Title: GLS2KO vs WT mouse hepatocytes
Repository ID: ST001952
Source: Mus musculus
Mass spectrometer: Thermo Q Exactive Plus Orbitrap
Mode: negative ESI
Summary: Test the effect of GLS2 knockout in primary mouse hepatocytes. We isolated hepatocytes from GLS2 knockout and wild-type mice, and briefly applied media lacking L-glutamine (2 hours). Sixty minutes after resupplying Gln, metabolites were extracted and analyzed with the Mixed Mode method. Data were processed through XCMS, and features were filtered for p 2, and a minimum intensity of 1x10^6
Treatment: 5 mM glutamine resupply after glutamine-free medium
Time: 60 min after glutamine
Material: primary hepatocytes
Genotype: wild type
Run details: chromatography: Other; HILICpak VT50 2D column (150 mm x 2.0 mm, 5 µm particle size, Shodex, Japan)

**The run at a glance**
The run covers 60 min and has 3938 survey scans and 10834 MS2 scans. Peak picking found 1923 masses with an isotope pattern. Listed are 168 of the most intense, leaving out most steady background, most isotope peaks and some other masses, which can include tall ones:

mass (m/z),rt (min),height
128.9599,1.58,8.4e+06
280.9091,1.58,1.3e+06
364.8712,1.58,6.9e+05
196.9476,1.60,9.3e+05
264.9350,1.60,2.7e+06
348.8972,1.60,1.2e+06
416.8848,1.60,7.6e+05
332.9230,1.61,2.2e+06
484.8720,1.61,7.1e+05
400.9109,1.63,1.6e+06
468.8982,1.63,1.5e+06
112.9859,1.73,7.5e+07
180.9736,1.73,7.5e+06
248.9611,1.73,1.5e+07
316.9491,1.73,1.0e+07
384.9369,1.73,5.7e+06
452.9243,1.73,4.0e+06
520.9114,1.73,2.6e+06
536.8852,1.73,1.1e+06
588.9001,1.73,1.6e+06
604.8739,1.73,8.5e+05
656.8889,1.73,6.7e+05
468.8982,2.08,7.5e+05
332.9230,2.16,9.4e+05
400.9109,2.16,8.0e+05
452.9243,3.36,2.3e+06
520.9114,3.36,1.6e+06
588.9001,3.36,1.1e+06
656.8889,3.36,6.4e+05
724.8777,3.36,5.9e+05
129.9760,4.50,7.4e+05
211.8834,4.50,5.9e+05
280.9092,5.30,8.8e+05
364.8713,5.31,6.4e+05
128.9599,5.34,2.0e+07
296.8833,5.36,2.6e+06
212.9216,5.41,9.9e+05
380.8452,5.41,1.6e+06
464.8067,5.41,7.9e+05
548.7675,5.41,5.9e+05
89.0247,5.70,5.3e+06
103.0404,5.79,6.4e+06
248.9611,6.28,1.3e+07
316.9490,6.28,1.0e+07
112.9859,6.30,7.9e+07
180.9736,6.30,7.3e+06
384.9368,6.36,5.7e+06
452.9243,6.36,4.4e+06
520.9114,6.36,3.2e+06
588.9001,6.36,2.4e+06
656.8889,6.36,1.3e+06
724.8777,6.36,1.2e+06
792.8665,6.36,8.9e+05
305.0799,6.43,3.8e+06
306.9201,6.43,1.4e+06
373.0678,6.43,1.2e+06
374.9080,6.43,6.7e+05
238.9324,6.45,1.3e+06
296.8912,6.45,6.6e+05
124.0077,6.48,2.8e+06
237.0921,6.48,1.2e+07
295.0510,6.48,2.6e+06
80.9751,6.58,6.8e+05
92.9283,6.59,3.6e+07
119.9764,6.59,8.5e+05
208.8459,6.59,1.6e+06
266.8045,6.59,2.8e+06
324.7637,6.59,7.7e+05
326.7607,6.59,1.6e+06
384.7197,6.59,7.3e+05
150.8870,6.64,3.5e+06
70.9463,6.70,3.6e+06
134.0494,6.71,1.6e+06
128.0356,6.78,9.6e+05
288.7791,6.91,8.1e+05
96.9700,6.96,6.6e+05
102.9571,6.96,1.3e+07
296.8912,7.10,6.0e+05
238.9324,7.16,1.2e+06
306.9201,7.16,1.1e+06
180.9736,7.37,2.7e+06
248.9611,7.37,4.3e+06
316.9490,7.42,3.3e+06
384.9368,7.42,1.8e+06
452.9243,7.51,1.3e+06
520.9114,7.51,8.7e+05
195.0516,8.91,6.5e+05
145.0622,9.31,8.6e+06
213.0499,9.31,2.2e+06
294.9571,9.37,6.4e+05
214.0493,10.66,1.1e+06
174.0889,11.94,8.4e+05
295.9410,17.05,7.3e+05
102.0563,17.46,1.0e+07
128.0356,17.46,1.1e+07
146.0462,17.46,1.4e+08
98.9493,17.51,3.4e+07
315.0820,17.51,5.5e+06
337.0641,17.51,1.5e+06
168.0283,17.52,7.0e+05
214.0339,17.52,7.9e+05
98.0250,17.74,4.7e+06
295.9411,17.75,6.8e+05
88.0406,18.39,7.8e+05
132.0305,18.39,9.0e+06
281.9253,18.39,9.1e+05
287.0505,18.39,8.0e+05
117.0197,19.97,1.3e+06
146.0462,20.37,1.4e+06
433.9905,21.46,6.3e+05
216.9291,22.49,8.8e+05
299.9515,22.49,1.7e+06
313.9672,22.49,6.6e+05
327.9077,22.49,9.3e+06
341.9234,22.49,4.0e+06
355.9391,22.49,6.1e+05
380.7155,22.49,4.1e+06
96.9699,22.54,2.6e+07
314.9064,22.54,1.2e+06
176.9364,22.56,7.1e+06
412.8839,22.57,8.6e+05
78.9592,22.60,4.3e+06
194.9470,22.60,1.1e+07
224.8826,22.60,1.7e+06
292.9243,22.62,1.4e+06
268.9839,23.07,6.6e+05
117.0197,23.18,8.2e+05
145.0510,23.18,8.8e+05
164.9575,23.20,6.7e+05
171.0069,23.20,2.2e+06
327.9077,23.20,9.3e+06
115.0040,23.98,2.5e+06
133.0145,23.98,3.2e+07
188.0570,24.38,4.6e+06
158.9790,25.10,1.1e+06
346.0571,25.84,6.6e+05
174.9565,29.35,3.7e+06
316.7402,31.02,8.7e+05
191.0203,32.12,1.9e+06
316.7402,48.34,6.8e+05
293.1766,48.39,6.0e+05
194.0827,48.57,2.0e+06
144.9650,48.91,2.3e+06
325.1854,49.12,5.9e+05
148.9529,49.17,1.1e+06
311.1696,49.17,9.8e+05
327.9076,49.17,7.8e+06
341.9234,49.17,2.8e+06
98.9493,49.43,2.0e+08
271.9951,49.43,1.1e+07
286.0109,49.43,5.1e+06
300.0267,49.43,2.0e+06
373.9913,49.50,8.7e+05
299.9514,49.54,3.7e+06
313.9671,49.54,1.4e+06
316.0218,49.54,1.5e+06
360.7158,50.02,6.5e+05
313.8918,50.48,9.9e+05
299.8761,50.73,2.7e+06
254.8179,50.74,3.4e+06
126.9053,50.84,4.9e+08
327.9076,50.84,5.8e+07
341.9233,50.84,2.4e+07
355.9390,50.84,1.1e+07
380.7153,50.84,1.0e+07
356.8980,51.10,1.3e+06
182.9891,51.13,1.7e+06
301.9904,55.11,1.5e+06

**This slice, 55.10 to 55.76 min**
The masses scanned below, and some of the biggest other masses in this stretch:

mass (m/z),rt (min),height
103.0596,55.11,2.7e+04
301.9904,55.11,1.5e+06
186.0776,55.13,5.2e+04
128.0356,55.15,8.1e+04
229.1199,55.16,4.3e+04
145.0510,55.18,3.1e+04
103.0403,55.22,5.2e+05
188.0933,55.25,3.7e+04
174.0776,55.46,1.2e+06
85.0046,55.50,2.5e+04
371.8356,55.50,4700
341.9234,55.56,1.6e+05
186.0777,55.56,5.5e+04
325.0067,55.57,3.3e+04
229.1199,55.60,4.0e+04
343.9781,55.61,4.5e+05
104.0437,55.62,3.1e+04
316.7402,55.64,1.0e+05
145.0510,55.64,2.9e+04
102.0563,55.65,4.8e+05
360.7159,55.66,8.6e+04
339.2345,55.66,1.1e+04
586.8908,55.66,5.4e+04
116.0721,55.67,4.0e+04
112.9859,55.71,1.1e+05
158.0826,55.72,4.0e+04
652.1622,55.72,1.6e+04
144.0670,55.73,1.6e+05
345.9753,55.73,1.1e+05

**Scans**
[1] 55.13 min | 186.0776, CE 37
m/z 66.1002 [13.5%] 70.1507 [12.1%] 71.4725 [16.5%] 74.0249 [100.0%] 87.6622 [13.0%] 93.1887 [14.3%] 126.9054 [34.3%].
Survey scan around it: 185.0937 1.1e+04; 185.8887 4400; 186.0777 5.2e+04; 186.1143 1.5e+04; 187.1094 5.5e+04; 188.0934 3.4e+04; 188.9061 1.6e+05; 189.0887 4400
Likely formula C8H13NO4 ([M-H]-, ion C8H12NO4-).

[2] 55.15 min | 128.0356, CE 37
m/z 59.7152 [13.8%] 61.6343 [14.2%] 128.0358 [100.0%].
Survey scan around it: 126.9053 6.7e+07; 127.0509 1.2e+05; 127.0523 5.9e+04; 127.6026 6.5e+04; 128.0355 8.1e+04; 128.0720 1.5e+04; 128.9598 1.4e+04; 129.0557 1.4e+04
The ion is C5H6NO3-. This scan alone may not settle the call. The spectrum may be mixed.

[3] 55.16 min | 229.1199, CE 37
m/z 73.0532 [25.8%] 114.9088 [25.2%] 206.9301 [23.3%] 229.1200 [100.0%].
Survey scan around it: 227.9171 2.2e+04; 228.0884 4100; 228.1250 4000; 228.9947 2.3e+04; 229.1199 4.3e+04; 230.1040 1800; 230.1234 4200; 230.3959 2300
Ion formula probably C10H17N2O4-.

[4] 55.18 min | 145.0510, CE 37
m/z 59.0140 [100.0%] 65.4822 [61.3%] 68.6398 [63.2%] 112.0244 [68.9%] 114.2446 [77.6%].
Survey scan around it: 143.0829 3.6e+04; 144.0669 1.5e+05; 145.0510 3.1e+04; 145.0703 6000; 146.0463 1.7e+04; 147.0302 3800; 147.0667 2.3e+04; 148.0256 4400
The ion is C6H9O4-. This scan alone may not settle the call. Some main peaks are unassigned, so the spectrum may be mixed.

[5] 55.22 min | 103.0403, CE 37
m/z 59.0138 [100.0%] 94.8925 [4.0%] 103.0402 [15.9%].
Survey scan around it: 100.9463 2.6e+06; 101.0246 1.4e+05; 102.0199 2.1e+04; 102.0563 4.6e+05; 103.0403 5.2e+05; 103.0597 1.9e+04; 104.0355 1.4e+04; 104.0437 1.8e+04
The ion is C4H7O3-. This scan alone may not settle the call.
Peak assignments:
59.0138 = C2H3O2- loss of C2H4O
103.0402 = precursor

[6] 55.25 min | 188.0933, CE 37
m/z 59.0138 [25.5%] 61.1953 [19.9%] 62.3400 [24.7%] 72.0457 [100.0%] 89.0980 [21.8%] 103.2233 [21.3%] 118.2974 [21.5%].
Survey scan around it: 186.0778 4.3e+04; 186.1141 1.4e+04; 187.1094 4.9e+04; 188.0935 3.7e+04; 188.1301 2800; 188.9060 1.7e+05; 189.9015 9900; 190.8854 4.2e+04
Likely formula C8H15NO4 ([M-H]-, ion C8H14NO4-).
Ranked candidates for C8H15NO4 [M-H]-:
34% castanospermine, OC1CN2CCC(O)C2C(O)C1O
66% other
Peak assignments:
59.0138 = C2H3O2- loss of C6H11NO2
72.0457 = C3H6NO- loss of C5H8O3
89.0980 = C5H13O- loss of C3HNO3

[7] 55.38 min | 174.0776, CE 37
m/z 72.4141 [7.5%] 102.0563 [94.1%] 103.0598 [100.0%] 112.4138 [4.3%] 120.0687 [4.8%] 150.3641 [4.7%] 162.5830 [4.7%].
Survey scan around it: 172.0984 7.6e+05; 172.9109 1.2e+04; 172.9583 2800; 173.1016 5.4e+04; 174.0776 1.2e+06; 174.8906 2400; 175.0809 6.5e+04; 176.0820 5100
Likely formula C7H13NO4 ([M-H]-, ion C7H12NO4-). Some main peaks are unassigned, so the spectrum may be mixed.

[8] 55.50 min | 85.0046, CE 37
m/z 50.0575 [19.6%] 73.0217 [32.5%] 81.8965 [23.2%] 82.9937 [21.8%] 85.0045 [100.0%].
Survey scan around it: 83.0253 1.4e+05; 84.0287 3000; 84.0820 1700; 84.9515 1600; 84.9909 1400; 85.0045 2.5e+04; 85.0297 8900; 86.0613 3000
Ion formula probably C2HN2O2-.

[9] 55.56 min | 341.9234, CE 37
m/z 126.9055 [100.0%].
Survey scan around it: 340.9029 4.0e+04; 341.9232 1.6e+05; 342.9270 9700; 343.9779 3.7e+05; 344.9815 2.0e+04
Likely inorganic or metal-containing ion.

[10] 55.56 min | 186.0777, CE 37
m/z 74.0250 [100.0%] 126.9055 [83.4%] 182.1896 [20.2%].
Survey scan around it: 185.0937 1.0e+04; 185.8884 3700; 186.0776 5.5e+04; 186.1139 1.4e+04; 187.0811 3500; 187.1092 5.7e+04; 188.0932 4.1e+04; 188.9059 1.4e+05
The ion is C8H12NO4-.

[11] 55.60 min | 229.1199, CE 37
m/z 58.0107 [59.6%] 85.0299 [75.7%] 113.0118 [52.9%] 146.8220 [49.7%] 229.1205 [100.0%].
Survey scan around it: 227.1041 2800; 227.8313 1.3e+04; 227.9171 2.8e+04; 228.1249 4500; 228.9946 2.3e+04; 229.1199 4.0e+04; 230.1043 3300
Ion formula probably C10H17N2O4-.
Peak assignments:
85.0299 = C4H5O2- loss of C6H12N2O2
113.0118 = C4H3NO3-•
229.1205 = precursor

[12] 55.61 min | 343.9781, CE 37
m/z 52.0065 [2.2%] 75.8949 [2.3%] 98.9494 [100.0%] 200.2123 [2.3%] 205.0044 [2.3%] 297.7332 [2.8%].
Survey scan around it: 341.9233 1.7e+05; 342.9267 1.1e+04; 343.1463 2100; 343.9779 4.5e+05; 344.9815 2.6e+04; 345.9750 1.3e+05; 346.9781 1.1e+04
Likely inorganic or metal-containing ion.

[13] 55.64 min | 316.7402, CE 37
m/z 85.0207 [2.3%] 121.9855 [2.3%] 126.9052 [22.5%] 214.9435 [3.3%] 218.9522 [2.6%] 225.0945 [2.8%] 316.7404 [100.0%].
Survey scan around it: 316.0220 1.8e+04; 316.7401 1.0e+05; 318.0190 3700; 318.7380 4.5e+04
Likely inorganic or metal-containing ion.

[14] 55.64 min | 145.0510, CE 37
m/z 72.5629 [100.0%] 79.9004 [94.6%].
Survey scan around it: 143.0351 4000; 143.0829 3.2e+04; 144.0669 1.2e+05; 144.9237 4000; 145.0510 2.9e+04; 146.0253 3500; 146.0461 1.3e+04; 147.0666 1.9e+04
The ion is C6H9O4-. This scan alone may not settle the call. Some main peaks are unassigned, so the spectrum may be mixed.

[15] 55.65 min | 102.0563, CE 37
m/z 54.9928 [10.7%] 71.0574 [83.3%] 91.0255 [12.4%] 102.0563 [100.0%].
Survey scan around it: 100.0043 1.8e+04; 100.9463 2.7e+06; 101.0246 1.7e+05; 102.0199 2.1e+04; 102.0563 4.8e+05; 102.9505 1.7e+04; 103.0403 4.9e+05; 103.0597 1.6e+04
The ion is C4H8NO2-. Some main peaks are unassigned, so the spectrum may be mixed.

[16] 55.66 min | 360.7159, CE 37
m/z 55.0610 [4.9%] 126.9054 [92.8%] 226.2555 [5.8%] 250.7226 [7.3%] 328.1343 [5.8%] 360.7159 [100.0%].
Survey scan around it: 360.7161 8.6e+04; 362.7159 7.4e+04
Likely inorganic or metal-containing ion.

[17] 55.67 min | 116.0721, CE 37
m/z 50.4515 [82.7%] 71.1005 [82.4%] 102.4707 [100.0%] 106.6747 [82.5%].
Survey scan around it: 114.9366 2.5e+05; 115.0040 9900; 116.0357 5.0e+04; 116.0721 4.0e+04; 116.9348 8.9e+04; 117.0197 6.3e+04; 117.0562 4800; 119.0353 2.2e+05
The ion is C5H10NO2-. This scan alone may not settle the call. Some main peaks are unassigned, so the spectrum may be mixed. The spectrum may be mixed.

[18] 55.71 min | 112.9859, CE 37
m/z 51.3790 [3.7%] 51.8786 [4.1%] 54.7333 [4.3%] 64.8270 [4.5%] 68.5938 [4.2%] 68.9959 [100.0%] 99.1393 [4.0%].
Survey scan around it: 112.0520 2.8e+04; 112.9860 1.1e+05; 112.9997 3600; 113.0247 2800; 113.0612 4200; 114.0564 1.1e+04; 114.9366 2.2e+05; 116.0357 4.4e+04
Likely formula C2HF3O2 ([M-H]-, ion C2F3O2-). Class: Carboxylic acids and derivatives. This scan alone may not settle the call.
Ranked candidates for C2HF3O2 [M-H]-:
48% Trifluoroacetic acid, O=C(O)C(F)(F)F
9% 2,2-difluoro-2-hydroxyacetyl fluoride, O=C(F)C(O)(F)F
4% 3,3,4-trifluorodioxetane, FC1OOC1(F)F
39% other
Peak assignments:
68.9959 = CF3- loss of CO2

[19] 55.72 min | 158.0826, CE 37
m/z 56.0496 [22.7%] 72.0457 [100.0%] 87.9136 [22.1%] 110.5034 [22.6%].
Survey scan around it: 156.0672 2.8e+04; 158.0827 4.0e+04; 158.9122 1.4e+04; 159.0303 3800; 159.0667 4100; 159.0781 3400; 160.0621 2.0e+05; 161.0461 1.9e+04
Likely formula C7H13NO3 ([M-H]-, ion C7H12NO3-).
Peak assignments:
72.0457 = C3H6NO- loss of C4H6O2

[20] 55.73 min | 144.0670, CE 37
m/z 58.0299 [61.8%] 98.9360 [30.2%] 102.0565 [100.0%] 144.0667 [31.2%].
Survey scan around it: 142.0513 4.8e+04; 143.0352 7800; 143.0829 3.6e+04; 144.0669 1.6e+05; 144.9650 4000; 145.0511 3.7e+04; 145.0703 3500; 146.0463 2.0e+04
Tentatively 4-acetamidobutanoate, CC(=O)NCCCC(=O)O or a related isomer (C6H11NO3, [M-H]-). Class: Carboxylic acids and derivatives.
Ranked candidates for C6H11NO3 [M-H]-:
43% 4-acetamidobutanoate, CC(=O)NCCCC(=O)O
12% 2-acetamidobutanoic acid, CCC(NC(C)=O)C(=O)O
45% other
Peak assignments:
58.0299 = C2H4NO- loss of C4H6O2
102.0565 = C4H8NO2- loss of C2H2O
144.0667 = precursor

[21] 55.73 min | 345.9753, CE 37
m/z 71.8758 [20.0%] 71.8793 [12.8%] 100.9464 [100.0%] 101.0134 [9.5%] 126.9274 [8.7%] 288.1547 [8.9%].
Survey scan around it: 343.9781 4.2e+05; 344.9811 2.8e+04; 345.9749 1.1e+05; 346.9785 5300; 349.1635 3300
Likely inorganic or metal-containing ion.

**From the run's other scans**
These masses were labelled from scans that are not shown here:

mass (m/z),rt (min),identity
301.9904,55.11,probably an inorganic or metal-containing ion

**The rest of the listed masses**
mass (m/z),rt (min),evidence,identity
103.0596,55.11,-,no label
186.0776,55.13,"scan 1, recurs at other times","probably C8H13NO4 [M-H]- (perhaps background, or a peak's tail)"
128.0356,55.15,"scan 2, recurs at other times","probably C5H6NO3- (the spectrum may be mixed) (perhaps background, or a peak's tail)"
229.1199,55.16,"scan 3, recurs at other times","tentatively C10H17N2O4- (perhaps background, or a peak's tail)"
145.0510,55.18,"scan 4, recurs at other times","probably C6H9O4- (the spectrum may be mixed) (perhaps background, or a peak's tail)"
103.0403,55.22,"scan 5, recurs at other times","probably C4H7O3- (perhaps background, or a peak's tail)"
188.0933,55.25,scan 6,probably C8H15NO4 [M-H]-
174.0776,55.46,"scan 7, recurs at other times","probably C7H13NO4 [M-H]- (the spectrum may be mixed) (perhaps background, or a peak's tail)"
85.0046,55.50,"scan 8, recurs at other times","tentatively C2HN2O2- (perhaps background, or a peak's tail)"
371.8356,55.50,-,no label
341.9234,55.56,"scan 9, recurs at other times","probably an inorganic or metal-containing ion (perhaps background, or a peak's tail)"
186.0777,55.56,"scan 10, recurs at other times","probably C8H12NO4- (perhaps background, or a peak's tail)"
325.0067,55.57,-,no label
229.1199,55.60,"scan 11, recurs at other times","tentatively C10H17N2O4- (perhaps background, or a peak's tail)"
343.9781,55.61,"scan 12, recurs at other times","probably an inorganic or metal-containing ion (perhaps background, or a peak's tail)"
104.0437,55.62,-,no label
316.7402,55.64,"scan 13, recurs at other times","probably an inorganic or metal-containing ion (perhaps background, or a peak's tail)"
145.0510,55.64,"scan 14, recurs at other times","probably C6H9O4- (the spectrum may be mixed) (perhaps background, or a peak's tail)"
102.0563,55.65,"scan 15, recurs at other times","probably C4H8NO2- (the spectrum may be mixed) (perhaps background, or a peak's tail)"
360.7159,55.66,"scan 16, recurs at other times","probably an inorganic or metal-containing ion (perhaps background, or a peak's tail)"
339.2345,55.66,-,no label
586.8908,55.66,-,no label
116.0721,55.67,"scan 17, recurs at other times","probably C5H10NO2- (the spectrum may be mixed) (perhaps background, or a peak's tail)"
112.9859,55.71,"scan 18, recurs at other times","probably C2HF3O2 [M-H]- (perhaps background, or a peak's tail)"
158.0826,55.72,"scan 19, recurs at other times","probably C7H13NO3 [M-H]- (perhaps background, or a peak's tail)"
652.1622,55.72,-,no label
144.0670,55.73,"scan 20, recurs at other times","tentatively 4-acetamidobutanoate or an isomer, C6H11NO3 [M-H]- (perhaps background, or a peak's tail)"
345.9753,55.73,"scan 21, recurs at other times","probably an inorganic or metal-containing ion (perhaps background, or a peak's tail)"